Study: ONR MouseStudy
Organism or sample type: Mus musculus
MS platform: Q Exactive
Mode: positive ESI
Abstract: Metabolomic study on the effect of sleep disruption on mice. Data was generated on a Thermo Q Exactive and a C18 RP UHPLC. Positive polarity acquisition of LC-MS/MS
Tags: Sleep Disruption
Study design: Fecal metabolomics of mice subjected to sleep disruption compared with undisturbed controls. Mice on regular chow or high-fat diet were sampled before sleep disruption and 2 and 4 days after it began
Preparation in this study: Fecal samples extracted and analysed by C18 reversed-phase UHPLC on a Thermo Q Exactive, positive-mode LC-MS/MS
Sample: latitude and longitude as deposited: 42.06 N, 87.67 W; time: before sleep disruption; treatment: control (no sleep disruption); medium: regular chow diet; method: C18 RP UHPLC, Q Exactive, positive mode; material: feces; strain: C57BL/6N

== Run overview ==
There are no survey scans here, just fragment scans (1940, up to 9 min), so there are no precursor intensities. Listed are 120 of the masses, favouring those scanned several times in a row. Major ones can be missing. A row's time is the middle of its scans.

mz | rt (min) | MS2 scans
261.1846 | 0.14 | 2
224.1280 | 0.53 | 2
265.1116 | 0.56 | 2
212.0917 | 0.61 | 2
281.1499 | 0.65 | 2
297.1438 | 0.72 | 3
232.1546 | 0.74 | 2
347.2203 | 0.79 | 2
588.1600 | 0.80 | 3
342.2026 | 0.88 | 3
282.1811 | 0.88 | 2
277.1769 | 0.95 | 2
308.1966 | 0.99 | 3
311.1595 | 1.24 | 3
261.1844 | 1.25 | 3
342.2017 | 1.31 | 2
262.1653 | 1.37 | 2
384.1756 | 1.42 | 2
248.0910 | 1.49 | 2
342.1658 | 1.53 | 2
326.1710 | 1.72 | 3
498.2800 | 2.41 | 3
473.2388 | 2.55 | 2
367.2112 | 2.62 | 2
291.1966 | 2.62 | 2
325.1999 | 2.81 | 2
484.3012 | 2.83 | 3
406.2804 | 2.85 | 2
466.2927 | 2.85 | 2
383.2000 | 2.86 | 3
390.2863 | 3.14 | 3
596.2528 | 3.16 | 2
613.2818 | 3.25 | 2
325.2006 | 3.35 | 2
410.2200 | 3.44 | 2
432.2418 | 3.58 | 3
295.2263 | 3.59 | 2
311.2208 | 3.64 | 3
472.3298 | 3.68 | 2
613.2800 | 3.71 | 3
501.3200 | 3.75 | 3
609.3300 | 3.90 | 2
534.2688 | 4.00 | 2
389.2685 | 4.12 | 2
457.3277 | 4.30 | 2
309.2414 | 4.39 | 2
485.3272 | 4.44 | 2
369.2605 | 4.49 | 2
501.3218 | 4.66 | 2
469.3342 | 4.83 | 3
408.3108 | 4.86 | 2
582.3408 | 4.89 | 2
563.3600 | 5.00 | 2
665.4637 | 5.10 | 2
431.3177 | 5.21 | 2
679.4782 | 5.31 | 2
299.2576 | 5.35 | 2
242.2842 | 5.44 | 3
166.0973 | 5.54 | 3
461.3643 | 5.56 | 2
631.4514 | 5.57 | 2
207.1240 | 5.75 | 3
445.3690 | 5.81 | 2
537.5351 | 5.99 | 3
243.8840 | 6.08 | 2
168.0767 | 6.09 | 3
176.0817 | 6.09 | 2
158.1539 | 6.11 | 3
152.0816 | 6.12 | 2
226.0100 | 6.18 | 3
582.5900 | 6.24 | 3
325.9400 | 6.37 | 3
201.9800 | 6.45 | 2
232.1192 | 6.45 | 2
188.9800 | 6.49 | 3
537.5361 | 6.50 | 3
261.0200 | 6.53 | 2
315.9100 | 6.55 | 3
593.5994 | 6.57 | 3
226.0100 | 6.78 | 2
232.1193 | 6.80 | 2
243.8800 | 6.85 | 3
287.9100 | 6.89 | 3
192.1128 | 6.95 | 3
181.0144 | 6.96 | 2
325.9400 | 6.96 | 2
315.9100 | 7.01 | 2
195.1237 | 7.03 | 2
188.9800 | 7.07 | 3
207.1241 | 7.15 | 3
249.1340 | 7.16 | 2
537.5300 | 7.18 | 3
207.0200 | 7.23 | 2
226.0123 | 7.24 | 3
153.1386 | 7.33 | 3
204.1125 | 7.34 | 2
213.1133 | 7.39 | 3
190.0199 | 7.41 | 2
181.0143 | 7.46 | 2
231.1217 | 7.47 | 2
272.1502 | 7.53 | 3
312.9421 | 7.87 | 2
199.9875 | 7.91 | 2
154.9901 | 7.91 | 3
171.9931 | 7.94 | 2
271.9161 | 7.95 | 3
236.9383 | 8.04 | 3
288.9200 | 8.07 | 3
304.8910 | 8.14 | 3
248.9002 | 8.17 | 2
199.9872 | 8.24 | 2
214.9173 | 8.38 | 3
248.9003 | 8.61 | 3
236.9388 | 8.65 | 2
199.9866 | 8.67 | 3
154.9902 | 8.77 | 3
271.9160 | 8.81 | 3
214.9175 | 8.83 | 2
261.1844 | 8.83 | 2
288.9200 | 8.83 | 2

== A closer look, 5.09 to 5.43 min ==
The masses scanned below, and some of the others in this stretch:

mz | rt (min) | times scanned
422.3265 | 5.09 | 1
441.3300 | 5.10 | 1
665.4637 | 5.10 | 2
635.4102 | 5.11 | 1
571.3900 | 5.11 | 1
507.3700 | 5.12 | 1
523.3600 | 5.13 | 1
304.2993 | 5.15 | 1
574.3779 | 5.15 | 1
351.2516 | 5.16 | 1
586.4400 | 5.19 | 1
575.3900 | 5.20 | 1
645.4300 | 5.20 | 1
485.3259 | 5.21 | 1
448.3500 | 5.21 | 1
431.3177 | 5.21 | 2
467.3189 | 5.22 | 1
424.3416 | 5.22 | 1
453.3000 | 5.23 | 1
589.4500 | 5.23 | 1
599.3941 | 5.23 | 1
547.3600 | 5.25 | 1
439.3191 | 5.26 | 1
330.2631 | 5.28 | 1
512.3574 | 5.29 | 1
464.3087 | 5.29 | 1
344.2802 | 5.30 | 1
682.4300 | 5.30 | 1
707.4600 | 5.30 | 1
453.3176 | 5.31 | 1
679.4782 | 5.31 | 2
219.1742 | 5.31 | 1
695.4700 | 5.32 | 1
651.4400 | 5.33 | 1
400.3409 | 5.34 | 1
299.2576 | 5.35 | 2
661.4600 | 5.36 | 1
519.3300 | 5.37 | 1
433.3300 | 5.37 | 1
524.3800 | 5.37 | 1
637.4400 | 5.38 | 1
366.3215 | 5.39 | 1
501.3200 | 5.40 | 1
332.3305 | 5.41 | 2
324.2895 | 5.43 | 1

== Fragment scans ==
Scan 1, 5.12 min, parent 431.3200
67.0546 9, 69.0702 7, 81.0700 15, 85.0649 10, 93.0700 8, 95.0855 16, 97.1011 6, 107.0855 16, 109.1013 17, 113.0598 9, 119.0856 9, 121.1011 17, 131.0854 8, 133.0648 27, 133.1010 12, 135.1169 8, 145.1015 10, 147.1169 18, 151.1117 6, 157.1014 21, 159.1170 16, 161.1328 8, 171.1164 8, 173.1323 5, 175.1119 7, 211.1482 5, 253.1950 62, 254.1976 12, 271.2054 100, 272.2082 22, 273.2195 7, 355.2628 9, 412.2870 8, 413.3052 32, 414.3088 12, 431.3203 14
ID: Low-mass fragments fit 173.1323 C13H17+, 171.1164 C13H15+, 161.1328 C12H17+, 159.1170 C12H15+, 157.1014 C12H13+, 147.1169 C11H15+, 145.1015 C11H13+, 135.1169 C10H15+, 131.0854 C10H11+, 119.0856 C9H11+, 109.1013 C8H13+, 107.0855 C8H11+, 97.1011 C7H13+, 95.0855 C7H11+, 93.0700 C7H9+, 81.0700 C6H9+, 69.0702 C5H9+, 67.0546 C5H7+. No confident formula. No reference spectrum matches.

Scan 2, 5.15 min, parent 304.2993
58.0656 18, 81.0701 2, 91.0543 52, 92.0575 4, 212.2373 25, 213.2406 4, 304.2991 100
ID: [M]+ of C21H38N; probably Benzododecinium, CCCCCCCCCCCC[N+](C)(C)Cc1ccccc1 or a near isomer. Class: Benzene and substituted derivatives.
Assigned peaks: m/z 304.2991 C21H38N+ (precursor) | m/z 212.2373 C14H30N+ | m/z 91.0543 C7H7+ | m/z 58.0656 C3H8N+

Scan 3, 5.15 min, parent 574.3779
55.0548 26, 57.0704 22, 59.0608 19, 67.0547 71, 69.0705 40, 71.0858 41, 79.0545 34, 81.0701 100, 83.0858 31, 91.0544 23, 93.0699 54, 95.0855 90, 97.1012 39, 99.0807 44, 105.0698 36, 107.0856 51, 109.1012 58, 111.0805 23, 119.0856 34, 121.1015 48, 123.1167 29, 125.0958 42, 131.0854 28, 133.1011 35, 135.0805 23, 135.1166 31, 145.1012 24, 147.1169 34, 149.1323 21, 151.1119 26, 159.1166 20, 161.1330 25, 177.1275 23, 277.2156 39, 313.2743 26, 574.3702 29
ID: Low-mass fragments fit 161.1330 C12H17+, 159.1166 C12H15+, 149.1323 C11H17+, 147.1169 C11H15+, 145.1012 C11H13+, 135.1166 C10H15+, 131.0854 C10H11+, 123.1167 C9H15+, 119.0856 C9H11+, 109.1012 C8H13+, 107.0856 C8H11+, 105.0698 C8H9+, 97.1012 C7H13+, 95.0855 C7H11+, 93.0699 C7H9+, 91.0544 C7H7+, 83.0858 C6H11+, 81.0701 C6H9+, 79.0545 C6H7+, 71.0858 C5H11+, 69.0705 C5H9+, 67.0547 C5H7+, 59.0608 C2H7N2+, 57.0704 C4H9+, 55.0548 C4H7+. No confident formula. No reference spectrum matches.

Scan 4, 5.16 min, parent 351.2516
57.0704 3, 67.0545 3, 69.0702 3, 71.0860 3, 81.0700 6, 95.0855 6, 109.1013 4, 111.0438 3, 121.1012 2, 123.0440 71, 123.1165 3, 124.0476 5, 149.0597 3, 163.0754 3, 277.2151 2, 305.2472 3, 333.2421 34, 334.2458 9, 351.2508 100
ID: Best ion formula, uncertain: C21H35O4+. A better scan would help confirm this.
Assigned peaks: m/z 351.2508 C21H35O4+ (precursor) | m/z 333.2421 C21H33O3+ | m/z 305.2472 C20H33O2+ | m/z 163.0754 C10H11O2+ | m/z 149.0597 C9H9O2+ | m/z 123.0440 C7H7O2+ | m/z 109.1013 C8H13+ | m/z 95.0855 C7H11+ | m/z 81.0700 C6H9+ | m/z 71.0860 C5H11+ | m/z 67.0545 C5H7+ | m/z 57.0704 C4H9+

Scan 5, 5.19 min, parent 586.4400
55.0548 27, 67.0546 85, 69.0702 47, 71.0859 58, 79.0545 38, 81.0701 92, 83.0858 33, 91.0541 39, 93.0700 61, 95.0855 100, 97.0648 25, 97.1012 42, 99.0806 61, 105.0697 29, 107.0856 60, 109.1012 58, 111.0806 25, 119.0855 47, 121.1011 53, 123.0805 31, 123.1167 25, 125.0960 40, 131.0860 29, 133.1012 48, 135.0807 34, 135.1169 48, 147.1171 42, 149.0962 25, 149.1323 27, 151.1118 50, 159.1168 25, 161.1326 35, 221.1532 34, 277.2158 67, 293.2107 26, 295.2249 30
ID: Low-mass fragments fit 161.1326 C12H17+, 159.1168 C12H15+, 149.1323 C11H17+, 147.1171 C11H15+, 135.1169 C10H15+, 131.0860 C10H11+, 123.1167 C9H15+, 119.0855 C9H11+, 109.1012 C8H13+, 107.0856 C8H11+, 105.0697 C8H9+, 97.1012 C7H13+, 95.0855 C7H11+, 93.0700 C7H9+, 91.0541 C7H7+, 83.0858 C6H11+, 81.0701 C6H9+, 79.0545 C6H7+, 71.0859 C5H11+, 69.0702 C5H9+, 67.0546 C5H7+, 55.0548 C4H7+. Formula candidates: C31H60N3O7+ 0.09. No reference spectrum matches.

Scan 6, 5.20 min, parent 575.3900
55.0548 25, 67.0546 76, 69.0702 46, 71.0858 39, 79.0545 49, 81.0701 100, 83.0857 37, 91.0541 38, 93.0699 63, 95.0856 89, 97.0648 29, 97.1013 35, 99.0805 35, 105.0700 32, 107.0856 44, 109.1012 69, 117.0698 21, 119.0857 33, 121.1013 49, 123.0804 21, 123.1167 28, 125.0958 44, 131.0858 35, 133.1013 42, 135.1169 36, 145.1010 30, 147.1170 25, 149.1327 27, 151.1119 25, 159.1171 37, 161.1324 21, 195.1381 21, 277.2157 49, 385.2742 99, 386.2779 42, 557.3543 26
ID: Low-mass fragments fit 161.1324 C12H17+, 159.1171 C12H15+, 149.1327 C11H17+, 147.1170 C11H15+, 145.1010 C11H13+, 135.1169 C10H15+, 131.0858 C10H11+, 123.1167 C9H15+, 119.0857 C9H11+, 117.0698 C9H9+, 109.1012 C8H13+, 107.0856 C8H11+, 105.0700 C8H9+, 97.1013 C7H13+, 95.0856 C7H11+, 93.0699 C7H9+, 91.0541 C7H7+, 83.0857 C6H11+, 81.0701 C6H9+, 79.0545 C6H7+, 71.0858 C5H11+, 69.0702 C5H9+, 67.0546 C5H7+, 55.0548 C4H7+. Formula candidates: C29H55N2O9+ 0.26; C32H56NaO7+ 0.14; C34H55O7+ 0.10. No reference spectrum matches.

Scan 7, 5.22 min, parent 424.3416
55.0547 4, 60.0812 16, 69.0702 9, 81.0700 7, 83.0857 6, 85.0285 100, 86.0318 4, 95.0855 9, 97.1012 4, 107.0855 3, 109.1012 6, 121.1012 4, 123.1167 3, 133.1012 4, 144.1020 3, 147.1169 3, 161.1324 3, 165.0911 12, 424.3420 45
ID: The ion is C25H46NO4+. Class: Fatty Acyls.
Assigned peaks: m/z 424.3420 C25H46NO4+ (precursor) | m/z 165.0911 C10H13O2+ | m/z 109.1012 C8H13+ | m/z 97.1012 C7H13+ | m/z 95.0855 C7H11+ | m/z 85.0285 C4H5O2+ | m/z 83.0857 C6H11+ | m/z 81.0700 C6H9+ | m/z 69.0702 C5H9+ | m/z 60.0812 C3H10N+

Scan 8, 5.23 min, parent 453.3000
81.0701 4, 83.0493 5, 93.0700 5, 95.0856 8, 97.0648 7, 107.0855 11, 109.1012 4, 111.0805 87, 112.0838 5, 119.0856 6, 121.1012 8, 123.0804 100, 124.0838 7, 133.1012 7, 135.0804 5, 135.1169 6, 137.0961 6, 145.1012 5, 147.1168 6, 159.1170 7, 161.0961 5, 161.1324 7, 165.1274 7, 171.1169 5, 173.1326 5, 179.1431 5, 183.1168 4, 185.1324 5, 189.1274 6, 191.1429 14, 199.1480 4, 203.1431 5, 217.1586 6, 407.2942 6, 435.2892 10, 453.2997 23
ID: Likely formula C29H40O4 ([M+H]+, ion C29H41O4+).
Assigned peaks: m/z 453.2997 C29H41O4+ (precursor) | m/z 435.2892 C29H39O3+ | m/z 407.2942 C28H39O2+ | m/z 217.1586 C15H21O+ | m/z 203.1431 C14H19O+ | m/z 191.1429 C13H19O+ | m/z 189.1274 C13H17O+ | m/z 185.1324 C14H17+ | m/z 179.1431 C12H19O+ | m/z 173.1326 C13H17+ | m/z 171.1169 C13H15+ | m/z 165.1274 C11H17O+ | m/z 161.1324 C12H17+ | m/z 161.0961 C11H13O+ | m/z 159.1170 C12H15+ | m/z 147.1168 C11H15+ | m/z 145.1012 C11H13+ | m/z 137.0961 C9H13O+ | m/z 135.1169 C10H15+ | m/z 135.0804 C9H11O+ | m/z 123.0804 C8H11O+ | m/z 119.0856 C9H11+ | m/z 111.0805 C7H11O+ | m/z 109.1012 C8H13+ | m/z 107.0855 C8H11+ | m/z 97.0648 C6H9O+ | m/z 95.0856 C7H11+ | m/z 93.0700 C7H9+ | m/z 83.0493 C5H7O+

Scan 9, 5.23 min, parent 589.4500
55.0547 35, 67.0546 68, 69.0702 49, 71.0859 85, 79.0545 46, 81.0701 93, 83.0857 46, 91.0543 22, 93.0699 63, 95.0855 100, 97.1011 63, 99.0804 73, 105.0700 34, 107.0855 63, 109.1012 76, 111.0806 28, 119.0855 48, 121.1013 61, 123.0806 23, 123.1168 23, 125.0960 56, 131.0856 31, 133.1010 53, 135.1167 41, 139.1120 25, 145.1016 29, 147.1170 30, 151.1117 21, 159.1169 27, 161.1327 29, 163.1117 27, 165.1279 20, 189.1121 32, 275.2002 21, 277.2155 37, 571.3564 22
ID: The ion is C36H61O6+.
Assigned peaks: m/z 277.2155 C18H29O2+ | m/z 275.2002 C18H27O2+ | m/z 189.1121 C9H17O4+ | m/z 165.1279 C11H17O+ | m/z 163.1117 C11H15O+ | m/z 161.1327 C12H17+ | m/z 159.1169 C12H15+ | m/z 151.1117 C10H15O+ | m/z 147.1170 C11H15+ | m/z 145.1016 C11H13+ | m/z 139.1120 C9H15O+ | m/z 135.1167 C10H15+ | m/z 131.0856 C10H11+ | m/z 125.0960 C8H13O+ | m/z 123.1168 C9H15+ | m/z 123.0806 C8H11O+ | m/z 119.0855 C9H11+ | m/z 111.0806 C7H11O+ | m/z 109.1012 C8H13+ | m/z 107.0855 C8H11+ | m/z 105.0700 C8H9+ | m/z 99.0804 C6H11O+ | m/z 97.1011 C7H13+ | m/z 95.0855 C7H11+ | m/z 93.0699 C7H9+ | m/z 91.0543 C7H7+ | m/z 83.0857 C6H11+ | m/z 81.0701 C6H9+ | m/z 79.0545 C6H7+ | m/z 71.0859 C5H11+ | m/z 69.0702 C5H9+ | m/z 67.0546 C5H7+ | m/z 55.0547 C4H7+

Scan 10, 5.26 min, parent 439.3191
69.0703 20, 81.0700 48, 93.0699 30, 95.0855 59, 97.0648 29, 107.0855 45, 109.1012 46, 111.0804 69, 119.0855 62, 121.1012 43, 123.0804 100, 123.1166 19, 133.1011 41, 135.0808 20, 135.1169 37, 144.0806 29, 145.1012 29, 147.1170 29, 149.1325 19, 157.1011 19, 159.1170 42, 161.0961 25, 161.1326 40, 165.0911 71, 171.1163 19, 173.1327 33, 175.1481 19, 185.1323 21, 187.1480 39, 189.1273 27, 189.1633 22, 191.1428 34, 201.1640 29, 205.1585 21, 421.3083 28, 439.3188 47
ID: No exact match. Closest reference: a known compound, CC(=CCCC(C)C1CCC2(C)C3=CCC4C(C)(C)C(=O)CCC4(C)C3CCC12C)C(=O)O ([M+H]+ 455.3520), shifted by -16.0313 (-CH4). (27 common, 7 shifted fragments) Ion C29H43O3+, neutral C29H42O3. The formula is firmer than the structure.
Assigned peaks: m/z 439.3188 C29H43O3+ (precursor) | m/z 421.3083 C29H41O2+ | m/z 205.1585 C14H21O+ | m/z 201.1640 C15H21+ | m/z 191.1428 C13H19O+ | m/z 189.1633 C14H21+ | m/z 189.1273 C13H17O+ | m/z 187.1480 C14H19+ | m/z 185.1323 C14H17+ | m/z 175.1481 C13H19+ | m/z 173.1327 C13H17+ | m/z 171.1163 C13H15+ | m/z 161.1326 C12H17+ | m/z 161.0961 C11H13O+ | m/z 159.1170 C12H15+ | m/z 157.1011 C12H13+ | m/z 149.1325 C11H17+ | m/z 147.1170 C11H15+ | m/z 145.1012 C11H13+ | m/z 135.1169 C10H15+ | m/z 123.1166 C9H15+ | m/z 123.0804 C8H11O+ | m/z 119.0855 C9H11+ | m/z 111.0804 C7H11O+ | m/z 109.1012 C8H13+ | m/z 107.0855 C8H11+ | m/z 95.0855 C7H11+ | m/z 93.0699 C7H9+ | m/z 81.0700 C6H9+ | m/z 69.0703 C5H9+

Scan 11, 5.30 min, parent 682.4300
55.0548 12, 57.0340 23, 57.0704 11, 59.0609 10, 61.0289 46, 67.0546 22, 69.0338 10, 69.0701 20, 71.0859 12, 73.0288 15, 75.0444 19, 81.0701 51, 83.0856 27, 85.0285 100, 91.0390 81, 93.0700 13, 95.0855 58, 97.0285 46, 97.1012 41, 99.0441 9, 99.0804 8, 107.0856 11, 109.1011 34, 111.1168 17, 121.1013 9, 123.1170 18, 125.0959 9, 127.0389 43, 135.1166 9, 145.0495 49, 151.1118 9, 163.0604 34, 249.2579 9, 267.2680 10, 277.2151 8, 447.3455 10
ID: Likely formula C33H60O13 ([M+NH4]+, ion C33H64NO13+).
Assigned peaks: m/z 277.2151 C18H29O2+ | m/z 267.2680 C18H35O+ | m/z 249.2579 C18H33+ | m/z 163.0604 C6H11O5+ | m/z 151.1118 C10H15O+ | m/z 145.0495 C6H9O4+ | m/z 135.1166 C10H15+ | m/z 127.0389 C6H7O3+ | m/z 125.0959 C8H13O+ | m/z 123.1170 C9H15+ | m/z 111.1168 C8H15+ | m/z 109.1011 C8H13+ | m/z 107.0856 C8H11+ | m/z 99.0804 C6H11O+ | m/z 99.0441 C5H7O2+ | m/z 97.1012 C7H13+ | m/z 97.0285 C5H5O2+ | m/z 95.0855 C7H11+ | m/z 93.0700 C7H9+ | m/z 91.0390 C3H7O3+ | m/z 85.0285 C4H5O2+ | m/z 83.0856 C6H11+ | m/z 81.0701 C6H9+ | m/z 75.0444 C3H7O2+ | m/z 73.0288 C3H5O2+ | m/z 71.0859 C5H11+ | m/z 69.0701 C5H9+ | m/z 69.0338 C4H5O+ | m/z 67.0546 C5H7+ | m/z 61.0289 C2H5O2+ | m/z 57.0704 C4H9+ | m/z 57.0340 C3H5O+ | m/z 55.0548 C4H7+

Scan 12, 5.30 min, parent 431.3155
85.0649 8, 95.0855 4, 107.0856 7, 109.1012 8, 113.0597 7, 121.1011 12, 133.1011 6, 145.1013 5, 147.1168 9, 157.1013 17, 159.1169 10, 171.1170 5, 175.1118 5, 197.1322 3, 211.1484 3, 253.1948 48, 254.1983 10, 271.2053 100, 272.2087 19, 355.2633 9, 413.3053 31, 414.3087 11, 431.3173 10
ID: Level 3: related to the [M+H]+ ion of diosgenin, CC1CCC2(OC1)OC1CC3C4CC=C5CC(O)CCC5(C)C4CCC3(C)C1C2C, with +O (+15.9949 Da). (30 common, 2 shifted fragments) Formula C27H42O4, [M+H]+. Suggests an extra oxygen (hydroxylated or oxidized form). The formula is firmer than the structure.
Assigned peaks: m/z 431.3173 C27H43O4+ (precursor) | m/z 271.2053 C19H27O+ | m/z 253.1948 C19H25+ | m/z 211.1484 C16H19+ | m/z 197.1322 C15H17+ | m/z 175.1118 C12H15O+ | m/z 171.1170 C13H15+ | m/z 159.1169 C12H15+ | m/z 157.1013 C12H13+ | m/z 147.1168 C11H15+ | m/z 145.1013 C11H13+ | m/z 109.1012 C8H13+ | m/z 107.0856 C8H11+ | m/z 95.0855 C7H11+

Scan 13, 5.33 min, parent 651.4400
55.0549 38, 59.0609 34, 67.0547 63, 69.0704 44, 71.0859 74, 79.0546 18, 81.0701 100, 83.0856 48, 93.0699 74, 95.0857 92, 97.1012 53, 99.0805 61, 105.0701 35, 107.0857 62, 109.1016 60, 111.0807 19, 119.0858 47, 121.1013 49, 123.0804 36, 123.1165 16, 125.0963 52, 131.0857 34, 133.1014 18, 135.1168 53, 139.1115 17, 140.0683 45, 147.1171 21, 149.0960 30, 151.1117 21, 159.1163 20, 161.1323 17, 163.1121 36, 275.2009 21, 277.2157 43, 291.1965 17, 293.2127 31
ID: Low-mass fragments fit 161.1323 C12H17+, 159.1163 C12H15+, 147.1171 C11H15+, 135.1168 C10H15+, 131.0857 C10H11+, 123.1165 C9H15+, 119.0858 C9H11+, 109.1016 C8H13+, 107.0857 C8H11+, 105.0701 C8H9+, 97.1012 C7H13+, 95.0857 C7H11+, 93.0699 C7H9+, 83.0856 C6H11+, 81.0701 C6H9+, 79.0546 C6H7+, 71.0859 C5H11+, 69.0704 C5H9+, 67.0547 C5H7+, 59.0609 C2H7N2+, 55.0549 C4H7+. Formula candidates: C44H59O4+ 0.12. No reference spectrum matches.

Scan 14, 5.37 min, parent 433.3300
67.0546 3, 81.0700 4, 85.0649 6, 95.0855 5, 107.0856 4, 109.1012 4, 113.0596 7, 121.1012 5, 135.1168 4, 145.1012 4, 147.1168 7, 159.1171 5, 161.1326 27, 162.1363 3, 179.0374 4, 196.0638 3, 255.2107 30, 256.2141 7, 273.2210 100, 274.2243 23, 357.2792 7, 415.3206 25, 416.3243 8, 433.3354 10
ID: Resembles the [M+H]+ spectrum of Tigogenin (CC1CCC2(OC1)OC1CC3C4CCC5CC(O)CCC5(C)C4CCC3(C)C1C2C, m/z 417.3363); the precursor differs by +O. 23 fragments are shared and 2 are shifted. Likely C27H44O4, observed as [M+H]+. The link is tentative.
Assigned peaks: m/z 433.3354 C27H45O4+ (precursor) | m/z 273.2210 C19H29O+ | m/z 255.2107 C19H27+ | m/z 161.1326 C12H17+ | m/z 159.1171 C12H15+ | m/z 147.1168 C11H15+ | m/z 145.1012 C11H13+ | m/z 135.1168 C10H15+ | m/z 109.1012 C8H13+ | m/z 107.0856 C8H11+ | m/z 95.0855 C7H11+ | m/z 85.0649 C5H9O+ | m/z 81.0700 C6H9+ | m/z 67.0546 C5H7+

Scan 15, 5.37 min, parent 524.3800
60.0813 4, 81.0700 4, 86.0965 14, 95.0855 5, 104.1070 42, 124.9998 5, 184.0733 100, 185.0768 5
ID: Low-mass fragments fit 104.1070 C5H14NO+, 86.0965 C5H12N+. No confident formula. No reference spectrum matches.

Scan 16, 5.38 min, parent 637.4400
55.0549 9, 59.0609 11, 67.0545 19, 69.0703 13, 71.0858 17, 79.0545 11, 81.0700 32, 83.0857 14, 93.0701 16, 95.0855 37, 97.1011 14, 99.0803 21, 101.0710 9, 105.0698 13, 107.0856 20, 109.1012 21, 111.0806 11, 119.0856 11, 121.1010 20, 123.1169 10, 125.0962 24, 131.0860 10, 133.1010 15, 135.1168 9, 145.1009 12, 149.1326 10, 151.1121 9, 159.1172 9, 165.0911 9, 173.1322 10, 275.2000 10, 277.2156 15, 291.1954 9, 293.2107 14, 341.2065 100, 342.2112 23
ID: Low-mass fragments fit 173.1322 C13H17+, 159.1172 C12H15+, 149.1326 C11H17+, 145.1009 C11H13+, 135.1168 C10H15+, 131.0860 C10H11+, 123.1169 C9H15+, 119.0856 C9H11+, 109.1012 C8H13+, 107.0856 C8H11+, 105.0698 C8H9+, 101.0710 C4H9N2O+, 97.1011 C7H13+, 95.0855 C7H11+, 93.0701 C7H9+, 83.0857 C6H11+, 81.0700 C6H9+, 79.0545 C6H7+, 71.0858 C5H11+, 69.0703 C5H9+, 67.0545 C5H7+, 59.0609 C2H7N2+, 55.0549 C4H7+. Formula candidates: C33H66O9P+ 0.11; C35H61N2O8+ 0.08. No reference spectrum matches.

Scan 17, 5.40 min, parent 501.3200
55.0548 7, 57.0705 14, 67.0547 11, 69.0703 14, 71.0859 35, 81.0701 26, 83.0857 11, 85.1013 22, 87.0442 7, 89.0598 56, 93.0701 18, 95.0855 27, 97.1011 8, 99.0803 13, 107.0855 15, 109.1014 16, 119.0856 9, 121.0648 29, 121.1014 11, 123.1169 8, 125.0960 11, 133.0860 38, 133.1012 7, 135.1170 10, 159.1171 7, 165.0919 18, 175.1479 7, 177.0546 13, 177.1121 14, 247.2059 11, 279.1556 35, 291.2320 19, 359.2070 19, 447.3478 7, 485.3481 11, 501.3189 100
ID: Low-mass fragments fit 159.1171 C12H15+, 135.1170 C10H15+, 123.1169 C9H15+, 119.0856 C9H11+, 109.1014 C8H13+, 107.0855 C8H11+, 97.1011 C7H13+, 95.0855 C7H11+, 93.0701 C7H9+, 89.0598 C4H9O2+, 87.0442 C4H7O2+, 85.1013 C6H13+, 83.0857 C6H11+, 81.0701 C6H9+, 71.0859 C5H11+, 69.0703 C5H9+, 67.0547 C5H7+, 57.0705 C4H9+, 55.0548 C4H7+. No confident formula. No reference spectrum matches. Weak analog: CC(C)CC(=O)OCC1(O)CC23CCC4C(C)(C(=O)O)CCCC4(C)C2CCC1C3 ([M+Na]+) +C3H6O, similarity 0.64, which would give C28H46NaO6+.

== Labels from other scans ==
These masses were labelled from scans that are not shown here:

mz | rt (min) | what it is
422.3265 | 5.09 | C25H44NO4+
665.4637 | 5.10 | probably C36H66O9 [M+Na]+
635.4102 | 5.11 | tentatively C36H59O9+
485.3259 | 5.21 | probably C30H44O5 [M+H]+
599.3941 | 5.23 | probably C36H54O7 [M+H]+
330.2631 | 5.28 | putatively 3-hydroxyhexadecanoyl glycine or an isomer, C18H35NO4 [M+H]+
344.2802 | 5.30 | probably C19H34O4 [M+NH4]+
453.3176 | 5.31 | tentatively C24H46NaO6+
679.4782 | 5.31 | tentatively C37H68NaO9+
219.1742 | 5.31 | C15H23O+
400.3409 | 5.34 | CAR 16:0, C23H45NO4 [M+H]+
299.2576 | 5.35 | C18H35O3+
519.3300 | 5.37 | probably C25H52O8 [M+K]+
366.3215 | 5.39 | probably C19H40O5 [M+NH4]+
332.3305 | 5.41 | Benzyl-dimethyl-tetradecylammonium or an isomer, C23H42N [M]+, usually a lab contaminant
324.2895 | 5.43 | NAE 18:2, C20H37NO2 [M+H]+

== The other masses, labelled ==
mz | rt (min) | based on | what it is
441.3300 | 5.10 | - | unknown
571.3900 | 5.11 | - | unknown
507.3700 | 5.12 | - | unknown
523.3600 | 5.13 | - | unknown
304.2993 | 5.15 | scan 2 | likely Benzododecinium or an isomer, C21H38N [M]+, usually a lab contaminant
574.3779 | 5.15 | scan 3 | unknown
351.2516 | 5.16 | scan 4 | tentatively C21H35O4+
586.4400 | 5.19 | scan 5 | unknown
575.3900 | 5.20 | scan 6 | unknown
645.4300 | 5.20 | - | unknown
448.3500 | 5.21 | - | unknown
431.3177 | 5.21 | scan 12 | probably C27H42O4 [M+H]+
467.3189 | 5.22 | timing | probably [M+H-H2O]+ of the molecule that gives 485.3259 (C30H44O5)
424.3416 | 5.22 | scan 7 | C25H46NO4+
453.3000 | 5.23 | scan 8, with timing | probably C29H40O4 [M+H]+, though it may just be [M+Na]+ of the molecule that gives 431.3177 (C27H42O4)
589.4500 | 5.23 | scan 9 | C36H61O6+
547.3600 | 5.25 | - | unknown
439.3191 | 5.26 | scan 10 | probably C29H42O3 [M+H]+
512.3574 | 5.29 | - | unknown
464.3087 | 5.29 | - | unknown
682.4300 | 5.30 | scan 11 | probably C33H60O13 [M+NH4]+
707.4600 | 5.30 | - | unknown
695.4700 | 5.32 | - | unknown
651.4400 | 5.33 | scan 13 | unknown
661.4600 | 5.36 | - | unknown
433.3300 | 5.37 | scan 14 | probably C27H44O4 [M+H]+
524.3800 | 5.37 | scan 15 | unknown
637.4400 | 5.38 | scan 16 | unknown
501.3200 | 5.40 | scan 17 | unknown

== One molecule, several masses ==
- At 5.21 min, 2 masses probably come from one molecule, C30H44O5: 485.3259 [M+H]+ and 467.3189 [M+H-H2O]+.